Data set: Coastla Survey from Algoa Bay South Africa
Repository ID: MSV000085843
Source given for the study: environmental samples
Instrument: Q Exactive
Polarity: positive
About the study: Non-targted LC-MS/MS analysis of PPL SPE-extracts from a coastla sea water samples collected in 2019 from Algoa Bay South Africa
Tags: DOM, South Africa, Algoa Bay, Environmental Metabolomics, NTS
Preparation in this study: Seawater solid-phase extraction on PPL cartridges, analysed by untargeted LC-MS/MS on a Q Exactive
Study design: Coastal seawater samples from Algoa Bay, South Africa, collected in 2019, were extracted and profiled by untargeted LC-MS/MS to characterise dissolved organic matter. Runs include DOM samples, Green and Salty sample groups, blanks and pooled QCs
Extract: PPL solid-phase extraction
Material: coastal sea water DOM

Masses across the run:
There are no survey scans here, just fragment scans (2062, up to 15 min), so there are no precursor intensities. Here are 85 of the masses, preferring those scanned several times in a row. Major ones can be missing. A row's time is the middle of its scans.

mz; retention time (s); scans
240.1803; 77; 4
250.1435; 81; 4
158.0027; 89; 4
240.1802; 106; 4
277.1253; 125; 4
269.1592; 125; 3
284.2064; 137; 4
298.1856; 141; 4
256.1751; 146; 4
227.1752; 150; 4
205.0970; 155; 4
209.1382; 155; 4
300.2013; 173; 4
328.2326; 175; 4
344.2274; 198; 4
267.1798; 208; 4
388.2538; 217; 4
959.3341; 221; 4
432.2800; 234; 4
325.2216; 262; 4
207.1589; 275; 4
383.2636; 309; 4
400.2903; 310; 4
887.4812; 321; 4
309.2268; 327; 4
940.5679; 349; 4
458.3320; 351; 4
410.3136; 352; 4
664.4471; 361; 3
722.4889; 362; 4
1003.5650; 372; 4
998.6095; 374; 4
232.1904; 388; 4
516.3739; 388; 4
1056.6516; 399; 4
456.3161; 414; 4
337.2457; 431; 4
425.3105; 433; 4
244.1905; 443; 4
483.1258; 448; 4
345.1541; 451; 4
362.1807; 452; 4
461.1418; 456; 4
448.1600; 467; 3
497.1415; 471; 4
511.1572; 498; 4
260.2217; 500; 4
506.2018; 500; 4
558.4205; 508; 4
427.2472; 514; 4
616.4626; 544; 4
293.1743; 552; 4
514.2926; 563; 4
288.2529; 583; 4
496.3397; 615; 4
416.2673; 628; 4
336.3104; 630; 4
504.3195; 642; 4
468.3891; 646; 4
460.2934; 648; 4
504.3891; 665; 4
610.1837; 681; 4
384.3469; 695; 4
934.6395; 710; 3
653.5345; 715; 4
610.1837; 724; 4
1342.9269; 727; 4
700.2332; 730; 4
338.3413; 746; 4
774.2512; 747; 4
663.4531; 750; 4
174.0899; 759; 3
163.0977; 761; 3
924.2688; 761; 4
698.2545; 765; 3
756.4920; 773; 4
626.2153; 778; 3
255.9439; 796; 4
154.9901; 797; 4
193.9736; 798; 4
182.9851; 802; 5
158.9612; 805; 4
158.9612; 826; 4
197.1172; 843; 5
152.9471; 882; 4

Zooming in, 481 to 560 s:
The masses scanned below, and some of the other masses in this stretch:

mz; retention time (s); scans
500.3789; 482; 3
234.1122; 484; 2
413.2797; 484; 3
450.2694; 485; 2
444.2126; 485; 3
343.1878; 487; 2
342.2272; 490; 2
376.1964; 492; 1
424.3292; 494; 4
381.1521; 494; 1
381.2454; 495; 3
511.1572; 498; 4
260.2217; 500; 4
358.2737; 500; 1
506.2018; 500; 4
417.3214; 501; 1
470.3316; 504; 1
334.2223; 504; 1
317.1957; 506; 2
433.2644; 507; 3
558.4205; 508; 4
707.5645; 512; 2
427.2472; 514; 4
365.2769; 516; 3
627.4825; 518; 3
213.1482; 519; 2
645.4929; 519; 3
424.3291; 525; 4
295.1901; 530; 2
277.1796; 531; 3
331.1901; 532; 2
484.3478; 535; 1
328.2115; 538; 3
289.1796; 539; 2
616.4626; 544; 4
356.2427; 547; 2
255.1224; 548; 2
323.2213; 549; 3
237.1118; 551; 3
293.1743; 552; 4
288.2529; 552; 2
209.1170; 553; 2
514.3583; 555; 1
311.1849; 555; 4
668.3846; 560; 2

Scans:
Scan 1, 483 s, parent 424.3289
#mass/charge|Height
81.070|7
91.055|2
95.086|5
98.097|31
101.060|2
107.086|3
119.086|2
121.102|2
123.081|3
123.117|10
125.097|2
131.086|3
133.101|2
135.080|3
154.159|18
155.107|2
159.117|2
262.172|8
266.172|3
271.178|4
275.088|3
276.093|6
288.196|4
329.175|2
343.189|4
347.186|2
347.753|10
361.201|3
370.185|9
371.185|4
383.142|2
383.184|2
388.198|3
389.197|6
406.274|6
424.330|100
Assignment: Fragments with one fitting formula: 159.117 C12H15+, 155.107 C9H15O2+, 154.159 C10H20N+, 135.080 C9H11O+, 133.101 C10H13+, 131.086 C10H11+, 125.097 C8H13O+, 123.117 C9H15+, 123.081 C8H11O+, 121.102 C9H13+, 119.086 C9H11+, 107.086 C8H11+, 101.060 C5H9O2+, 98.097 C6H12N+, 95.086 C7H11+, 91.055 C7H7+, 81.070 C6H9+.

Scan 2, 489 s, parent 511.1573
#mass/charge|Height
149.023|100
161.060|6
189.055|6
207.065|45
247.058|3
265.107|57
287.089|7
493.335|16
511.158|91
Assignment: [M+Na]+ of C25H28O10; a weak lead is CC(O)COC(=O)c1ccc(C(=O)OCC(C)OC(=O)c2ccc(C(=O)OCC(C)O)cc2)cc1 or something close to it. Estimated probability 0.50.
Structure candidates for C25H28O10 [M+Na]+, most likely first: CC(O)COC(=O)c1ccc(C(=O)OCC(C)OC(=O)c2ccc(C(=O)OCC(C)O)cc2)cc1 25%; CC(O)COC(=O)c1ccccc1C(=O)OCC(C)OC(=O)c1ccccc1C(=O)OCC(C)O (in silico) 6%; not listed 69%
Peaks: 511.158 precursor; 287.089 C14H16NaO5+; 265.107 C14H17O5+; 207.065 C11H11O4+; 189.055 C11H9O3+; 161.060 C10H9O2+; 149.023 C8H5O3+

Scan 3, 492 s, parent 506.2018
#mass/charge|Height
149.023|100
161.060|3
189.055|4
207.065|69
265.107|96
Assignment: Comes out with scan 2, and together they fit one molecule, C25H28O10, as [M+Na]+ there and [M+NH4]+ here. So this ion is probably C25H32NO10+.
Structure candidates for C25H28O10 [M+NH4]+, most likely first: CC(O)COC(=O)c1ccc(C(=O)OCC(C)OC(=O)c2ccc(C(=O)OCC(C)O)cc2)cc1 6%; CC(O)COC(=O)c1ccccc1C(=O)OCC(C)OC(=O)c1ccccc1C(=O)OCC(C)O (in silico) 4%; not listed 90%
Peaks: 265.107 C14H17O5+; 207.065 C11H11O4+; 189.055 C11H9O3+; 149.023 C8H5O3+

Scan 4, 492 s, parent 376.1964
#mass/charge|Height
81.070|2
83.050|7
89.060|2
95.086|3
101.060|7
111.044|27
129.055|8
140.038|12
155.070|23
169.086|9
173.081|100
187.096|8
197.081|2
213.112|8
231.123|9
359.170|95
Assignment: C17H30NO8+; most likely C17H26O8 as [M+NH4]+. No structure assigned. Estimated probability 0.99.
Peaks: 359.170 C17H27O8+ (loss of NH3); 231.123 C11H19O5+; 213.112 C11H17O4+; 187.096 C9H15O4+; 173.081 C8H13O4+; 169.086 C9H13O3+; 155.070 C8H11O3+; 129.055 C6H9O3+; 111.044 C6H7O2+; 101.060 C5H9O2+; 83.050 C5H7O+

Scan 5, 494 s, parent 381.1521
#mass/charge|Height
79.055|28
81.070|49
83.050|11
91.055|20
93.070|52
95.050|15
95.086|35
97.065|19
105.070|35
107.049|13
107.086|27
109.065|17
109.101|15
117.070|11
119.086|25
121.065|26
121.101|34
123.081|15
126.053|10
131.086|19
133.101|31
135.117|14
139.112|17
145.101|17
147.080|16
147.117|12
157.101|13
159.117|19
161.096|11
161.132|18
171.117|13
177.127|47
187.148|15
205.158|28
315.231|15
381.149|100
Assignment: Elutes with scan 4, and the two masses fit one molecule, C17H26O8, as [M+NH4]+ there and [M+Na]+ here. That would make the ion C17H26NaO8+.
Peaks: 381.149 precursor; 205.158 C14H21O+; 187.148 C14H19+; 177.127 C12H17O+; 171.117 C13H15+; 161.132 C12H17+; 161.096 C11H13O+; 159.117 C12H15+; 157.101 C12H13+; 147.117 C11H15+; 147.080 C10H11O+; 145.101 C11H13+; 139.112 C9H15O+; 135.117 C10H15+; 133.101 C10H13+; 131.086 C10H11+; 123.081 C8H11O+; 121.101 C9H13+; 121.065 C8H9O+; 119.086 C9H11+; 117.070 C9H9+; 109.101 C8H13+; 109.065 C7H9O+; 107.086 C8H11+; 107.049 C7H7O+; 105.070 C8H9+; 97.065 C6H9O+; 95.086 C7H11+; 95.050 C6H7O+; 93.070 C7H9+; 91.055 C7H7+; 83.050 C5H7O+; 81.070 C6H9+; 79.055 C6H7+

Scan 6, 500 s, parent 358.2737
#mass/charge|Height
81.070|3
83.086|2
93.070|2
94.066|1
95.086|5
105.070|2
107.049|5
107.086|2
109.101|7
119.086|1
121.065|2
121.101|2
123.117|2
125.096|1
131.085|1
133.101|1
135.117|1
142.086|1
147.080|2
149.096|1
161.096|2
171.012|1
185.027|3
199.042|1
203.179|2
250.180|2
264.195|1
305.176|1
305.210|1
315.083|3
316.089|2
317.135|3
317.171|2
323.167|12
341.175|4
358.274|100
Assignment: Best ion formula, uncertain: C23H36NO2+. Estimated probability 0.60.
Peaks: 358.274 precursor; 203.179 C15H23+; 161.096 C11H13O+; 149.096 C10H13O+; 147.080 C10H11O+; 142.086 C7H12NO2+; 135.117 C10H15+; 133.101 C10H13+; 131.085 C10H11+; 125.096 C8H13O+; 123.117 C9H15+; 121.101 C9H13+; 121.065 C8H9O+; 119.086 C9H11+; 109.101 C8H13+; 107.086 C8H11+; 107.049 C7H7O+; 105.070 C8H9+; 95.086 C7H11+; 94.066 C6H8N+; 93.070 C7H9+; 83.086 C6H11+; 81.070 C6H9+

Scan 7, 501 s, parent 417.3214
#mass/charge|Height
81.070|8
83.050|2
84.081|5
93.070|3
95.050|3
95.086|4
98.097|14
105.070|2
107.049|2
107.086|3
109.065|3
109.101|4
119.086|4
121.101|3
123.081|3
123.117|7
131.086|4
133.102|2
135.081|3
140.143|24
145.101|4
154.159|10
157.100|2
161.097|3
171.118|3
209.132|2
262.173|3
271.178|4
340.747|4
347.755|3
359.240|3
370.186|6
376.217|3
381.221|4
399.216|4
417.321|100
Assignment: Ranked ion formulas (unconfirmed): C24H41N4O2+ 0.11. Fragments with one fitting formula: 171.118 C13H15+, 154.159 C10H20N+, 145.101 C11H13+, 140.143 C9H18N+, 135.081 C9H11O+, 133.102 C10H13+, 131.086 C10H11+, 123.117 C9H15+, 123.081 C8H11O+, 121.101 C9H13+, 119.086 C9H11+, 109.101 C8H13+, 109.065 C7H9O+, 107.086 C8H11+, 107.049 C7H7O+, 105.070 C8H9+, 98.097 C6H12N+, 95.086 C7H11+, 95.050 C6H7O+, 93.070 C7H9+, 84.081 C5H10N+, 83.050 C5H7O+, 81.070 C6H9+. Possible markers: 84.081 (lysine or pipecolate immonium).

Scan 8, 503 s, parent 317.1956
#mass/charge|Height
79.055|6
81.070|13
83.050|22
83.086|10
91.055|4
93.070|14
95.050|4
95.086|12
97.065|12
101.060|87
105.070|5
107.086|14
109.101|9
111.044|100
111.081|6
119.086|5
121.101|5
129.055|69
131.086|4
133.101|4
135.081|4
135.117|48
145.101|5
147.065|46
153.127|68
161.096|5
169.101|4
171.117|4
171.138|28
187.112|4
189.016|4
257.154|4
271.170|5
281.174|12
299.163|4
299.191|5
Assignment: C16H29O6+; most likely C16H28O6 as [M+H]+. No structure assigned. Estimated probability 0.95.
Peaks: 281.174 C16H25O4+ (loss of 2 H2O); 171.138 C10H19O2+; 161.096 C11H13O+; 153.127 C10H17O+; 147.065 C6H11O4+; 145.101 C11H13+; 135.117 C10H15+; 133.101 C10H13+; 131.086 C10H11+; 129.055 C6H9O3+; 121.101 C9H13+; 119.086 C9H11+; 111.081 C7H11O+; 111.044 C6H7O2+; 109.101 C8H13+; 107.086 C8H11+; 105.070 C8H9+; 101.060 C5H9O2+; 97.065 C6H9O+; 95.086 C7H11+; 95.050 C6H7O+; 93.070 C7H9+; 91.055 C7H7+; 83.086 C6H11+; 83.050 C5H7O+; 81.070 C6H9+; 79.055 C6H7+

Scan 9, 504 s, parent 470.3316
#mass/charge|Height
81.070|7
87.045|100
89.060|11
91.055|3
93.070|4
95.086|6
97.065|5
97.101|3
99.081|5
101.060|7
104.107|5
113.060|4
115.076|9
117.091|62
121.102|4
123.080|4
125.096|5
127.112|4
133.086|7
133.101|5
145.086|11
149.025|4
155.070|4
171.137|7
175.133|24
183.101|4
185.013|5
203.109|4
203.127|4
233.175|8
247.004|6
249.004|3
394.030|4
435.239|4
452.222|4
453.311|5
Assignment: C22H48NO9+; most likely C22H44O9 as [M+NH4]+. No structure assigned. Estimated probability 0.91.
Peaks: 233.175 C12H25O4+; 175.133 C9H19O3+; 171.137 C10H19O2+; 145.086 C7H13O3+; 133.101 C10H13+; 133.086 C6H13O3+; 125.096 C8H13O+; 121.102 C9H13+; 117.091 C6H13O2+; 115.076 C6H11O2+; 113.060 C6H9O2+; 101.060 C5H9O2+; 99.081 C6H11O+; 97.065 C6H9O+; 95.086 C7H11+; 93.070 C7H9+; 89.060 C4H9O2+; 87.045 C4H7O2+; 81.070 C6H9+

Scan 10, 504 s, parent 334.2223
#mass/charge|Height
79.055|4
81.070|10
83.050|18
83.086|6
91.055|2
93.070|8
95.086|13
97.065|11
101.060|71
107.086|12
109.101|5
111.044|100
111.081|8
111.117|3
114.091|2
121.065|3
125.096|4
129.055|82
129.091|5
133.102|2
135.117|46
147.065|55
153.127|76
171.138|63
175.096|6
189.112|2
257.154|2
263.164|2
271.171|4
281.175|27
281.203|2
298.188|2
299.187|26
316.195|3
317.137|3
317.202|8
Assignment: Appears at about the same time as scan 8, and the two masses fit one molecule, C16H28O6, as [M+H]+ there and [M+NH4]+ here. That would make the ion C16H32NO6+.
Peaks: 299.187 C16H27O5+ (loss of H2O + NH3); 281.175 C16H25O4+ (loss of 2 H2O + NH3); 175.096 C8H15O4+; 171.138 C10H19O2+; 153.127 C10H17O+; 147.065 C6H11O4+; 135.117 C10H15+; 129.091 C7H13O2+; 129.055 C6H9O3+; 111.081 C7H11O+; 111.044 C6H7O2+; 109.101 C8H13+; 107.086 C8H11+; 101.060 C5H9O2+; 97.065 C6H9O+; 95.086 C7H11+; 93.070 C7H9+; 83.086 C6H11+; 83.050 C5H7O+; 81.070 C6H9+

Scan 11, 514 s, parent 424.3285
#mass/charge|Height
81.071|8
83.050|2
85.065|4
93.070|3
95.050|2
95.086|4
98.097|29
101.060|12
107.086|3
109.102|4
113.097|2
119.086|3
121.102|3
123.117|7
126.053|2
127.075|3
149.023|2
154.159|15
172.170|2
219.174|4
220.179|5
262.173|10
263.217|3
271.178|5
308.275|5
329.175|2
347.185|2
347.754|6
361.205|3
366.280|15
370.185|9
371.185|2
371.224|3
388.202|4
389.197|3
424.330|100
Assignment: Fragments with one fitting formula: 172.170 C10H22NO+, 154.159 C10H20N+, 127.075 C7H11O2+, 123.117 C9H15+, 121.102 C9H13+, 119.086 C9H11+, 113.097 C7H13O+, 109.102 C8H13+, 107.086 C8H11+, 101.060 C5H9O2+, 98.097 C6H12N+, 95.086 C7H11+, 95.050 C6H7O+, 93.070 C7H9+, 85.065 C5H9O+, 83.050 C5H7O+, 81.071 C6H9+.

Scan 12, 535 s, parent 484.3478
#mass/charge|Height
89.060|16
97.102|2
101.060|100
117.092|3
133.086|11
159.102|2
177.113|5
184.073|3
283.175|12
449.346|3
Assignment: C23H50NO9+; most likely C23H46O9 as [M+NH4]+. No structure assigned. Estimated probability 0.86.
Peaks: 283.175 C12H27O7+; 177.113 C8H17O4+; 133.086 C6H13O3+; 101.060 C5H9O2+; 89.060 C4H9O2+

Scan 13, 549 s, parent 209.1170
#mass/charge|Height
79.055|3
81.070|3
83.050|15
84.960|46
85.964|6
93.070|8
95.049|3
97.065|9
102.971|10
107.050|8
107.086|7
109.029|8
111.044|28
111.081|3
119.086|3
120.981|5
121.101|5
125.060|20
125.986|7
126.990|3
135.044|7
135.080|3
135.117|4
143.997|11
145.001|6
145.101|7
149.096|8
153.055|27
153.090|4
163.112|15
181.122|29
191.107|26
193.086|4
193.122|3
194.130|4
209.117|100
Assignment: The ion is C12H17O3+. Estimated probability 0.99.
Peaks: 209.117 precursor; 193.086 C11H13O3+ (loss of CH4); 191.107 C12H15O2+ (loss of H2O); 181.122 C11H17O2+ (loss of CO); 163.112 C11H15O+ (loss of CH2O2); 153.055 C8H9O3+ (loss of C4H8); 149.096 C10H13O+ (loss of C2H4O2); 145.101 C11H13+ (loss of CH2O2 + H2O); 135.117 C10H15+ (loss of C2H2O3); 135.080 C9H11O+ (loss of C3H6O2); 135.044 C8H7O2+ (loss of C4H10O); 125.060 C7H9O2+ (loss of C5H8O); 121.101 C9H13+ (loss of C3H4O3); 119.086 C9H11+ (loss of C3H6O3); 111.081 C7H11O+ (loss of C5H6O2); 111.044 C6H7O2+ (loss of C6H10O); 109.029 C6H5O2+; 107.086 C8H11+; 107.050 C7H7O+; 97.065 C6H9O+; 95.049 C6H7O+; 93.070 C7H9+; 83.050 C5H7O+; 81.070 C6H9+; 79.055 C6H7+

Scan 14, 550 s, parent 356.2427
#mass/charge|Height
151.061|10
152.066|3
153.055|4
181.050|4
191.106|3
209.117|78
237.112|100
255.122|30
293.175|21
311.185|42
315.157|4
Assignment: C19H34NO5+; most likely C19H30O5 as [M+NH4]+. No structure assigned. Estimated probability 0.87.
Peaks: 311.185 C17H27O5+ (loss of C2H7N); 293.175 C17H25O4+; 255.122 C13H19O5+; 209.117 C12H17O3+

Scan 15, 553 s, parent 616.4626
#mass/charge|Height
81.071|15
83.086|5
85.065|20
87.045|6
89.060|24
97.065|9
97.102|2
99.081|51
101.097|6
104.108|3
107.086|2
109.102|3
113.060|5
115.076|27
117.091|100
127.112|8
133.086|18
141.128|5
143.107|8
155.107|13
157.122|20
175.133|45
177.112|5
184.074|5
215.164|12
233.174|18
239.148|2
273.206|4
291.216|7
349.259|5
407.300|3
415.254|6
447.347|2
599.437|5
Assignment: [M+NH4]+ of C30H62O11; a weak lead is PPG (10), CC(O)COC(C)COC(C)COC(C)COC(C)COC(C)COC(C)COC(C)COC(C)COC(C)CO or something close to it. Estimated probability 0.51. Class: Organooxygen compounds.
Peaks: 599.437 C30H63O11+ (loss of NH3); 415.254 C18H39O10+; 291.216 C15H31O5+; 215.164 C12H23O3+; 177.112 C8H17O4+; 175.133 C9H19O3+; 157.122 C9H17O2+; 155.107 C9H15O2+; 143.107 C8H15O2+; 141.128 C9H17O+; 133.086 C6H13O3+; 127.112 C8H15O+; 117.091 C6H13O2+; 115.076 C6H11O2+; 113.060 C6H9O2+; 101.097 C6H13O+; 99.081 C6H11O+; 97.065 C6H9O+; 89.060 C4H9O2+; 87.045 C4H7O2+; 85.065 C5H9O+; 83.086 C6H11+; 81.071 C6H9+

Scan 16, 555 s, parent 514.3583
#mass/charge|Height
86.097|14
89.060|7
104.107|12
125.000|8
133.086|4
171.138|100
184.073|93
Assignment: Fragments with one fitting formula: 104.107 C5H14NO+, 89.060 C4H9O2+, 86.097 C5H12N+.

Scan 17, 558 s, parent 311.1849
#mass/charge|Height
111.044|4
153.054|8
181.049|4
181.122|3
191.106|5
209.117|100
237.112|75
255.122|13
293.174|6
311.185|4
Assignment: C17H27O5+; most likely C17H26O5 as [M+H]+. No structure assigned. Estimated probability 0.83.
Peaks: 311.185 precursor; 237.112 C13H17O4+ (loss of C4H10O); 209.117 C12H17O3+; 191.106 C12H15O2+; 181.049 C9H9O4+; 153.054 C8H9O3+; 111.044 C6H7O2+

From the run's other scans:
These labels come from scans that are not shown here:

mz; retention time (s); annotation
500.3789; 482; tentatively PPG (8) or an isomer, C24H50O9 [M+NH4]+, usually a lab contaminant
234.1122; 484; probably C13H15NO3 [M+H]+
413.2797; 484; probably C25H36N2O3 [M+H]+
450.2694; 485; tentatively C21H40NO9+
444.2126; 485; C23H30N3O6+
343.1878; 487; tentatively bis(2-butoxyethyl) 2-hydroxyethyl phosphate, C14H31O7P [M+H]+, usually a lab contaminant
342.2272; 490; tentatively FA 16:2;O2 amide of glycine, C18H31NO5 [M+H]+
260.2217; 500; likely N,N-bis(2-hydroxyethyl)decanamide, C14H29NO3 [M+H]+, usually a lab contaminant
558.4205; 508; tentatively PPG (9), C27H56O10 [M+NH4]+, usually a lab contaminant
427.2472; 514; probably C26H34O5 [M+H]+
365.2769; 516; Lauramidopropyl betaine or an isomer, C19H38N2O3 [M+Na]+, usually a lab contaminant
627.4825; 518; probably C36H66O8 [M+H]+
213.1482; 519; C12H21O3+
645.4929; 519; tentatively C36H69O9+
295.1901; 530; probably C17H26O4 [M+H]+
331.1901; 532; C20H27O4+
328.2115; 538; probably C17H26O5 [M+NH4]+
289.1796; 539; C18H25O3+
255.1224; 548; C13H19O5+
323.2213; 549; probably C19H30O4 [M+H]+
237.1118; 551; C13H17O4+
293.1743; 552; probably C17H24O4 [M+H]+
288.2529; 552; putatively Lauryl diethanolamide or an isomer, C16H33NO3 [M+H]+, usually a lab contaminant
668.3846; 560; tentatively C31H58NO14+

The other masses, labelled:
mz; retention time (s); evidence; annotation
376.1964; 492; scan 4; probably C17H26O8 [M+NH4]+
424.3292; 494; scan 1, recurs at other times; unknown (perhaps background, or a peak's tail)
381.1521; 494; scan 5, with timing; probably [M+Na]+ of the molecule that gives 376.1964 (C17H26O8)
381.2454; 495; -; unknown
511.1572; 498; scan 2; tentatively CC(O)COC(=O)c1ccc(C(=O)OCC(C)OC(=O)c2ccc(C(=O)OCC(C)O)cc2)cc1 or an isomer, C25H28O10 [M+Na]+, usually a lab contaminant
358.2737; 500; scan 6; tentatively C23H36NO2+
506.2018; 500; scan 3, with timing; probably [M+NH4]+ of the molecule that gives 511.1572 (C25H28O10), usually a lab contaminant
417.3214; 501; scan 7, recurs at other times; unknown (perhaps background, or a peak's tail)
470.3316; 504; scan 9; probably C22H44O9 [M+NH4]+
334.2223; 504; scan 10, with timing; probably [M+NH4]+ of the molecule that gives 317.1957 (C16H28O6)
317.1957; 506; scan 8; probably C16H28O6 [M+H]+
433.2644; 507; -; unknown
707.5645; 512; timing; probably [2M+Na]+ of the molecule that gives 365.2769 (Lauramidopropyl betaine or an isomer), usually a lab contaminant
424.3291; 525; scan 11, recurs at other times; unknown (perhaps background, or a peak's tail)
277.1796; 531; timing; probably [M+H-H2O]+ of the molecule that gives 295.1901 (C17H26O4)
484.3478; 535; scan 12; probably C23H46O9 [M+NH4]+
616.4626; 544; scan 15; tentatively PPG (10) or an isomer, C30H62O11 [M+NH4]+, usually a lab contaminant
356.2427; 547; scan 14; probably C19H30O5 [M+NH4]+
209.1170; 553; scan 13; C12H17O3+
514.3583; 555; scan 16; unknown
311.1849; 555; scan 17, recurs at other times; probably C17H26O5 [M+H]+ (perhaps background, or a peak's tail)

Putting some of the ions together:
- At 492 s, 2 masses probably come from one molecule, C17H26O8: 376.1964 [M+NH4]+ and 381.1521 [M+Na]+.
- At 498 s, 2 masses probably come from one molecule, tentatively CC(O)COC(=O)c1ccc(C(=O)OCC(C)OC(=O)c2ccc(C(=O)OCC(C)O)cc2)cc1 or an isomer (C25H28O10), usually a lab contaminant: 511.1572 [M+Na]+ and 506.2018 [M+NH4]+.
- At 506 s, 2 masses probably come from one molecule, C16H28O6: 317.1957 [M+H]+ and 334.2223 [M+NH4]+.
- At 516 s, 2 masses probably come from one molecule, Lauramidopropyl betaine or an isomer (C19H38N2O3), usually a lab contaminant: 365.2769 [M+Na]+ and 707.5645 [2M+Na]+.
- At 530 s, 2 masses probably come from one molecule, C17H26O4: 295.1901 [M+H]+ and 277.1796 [M+H-H2O]+.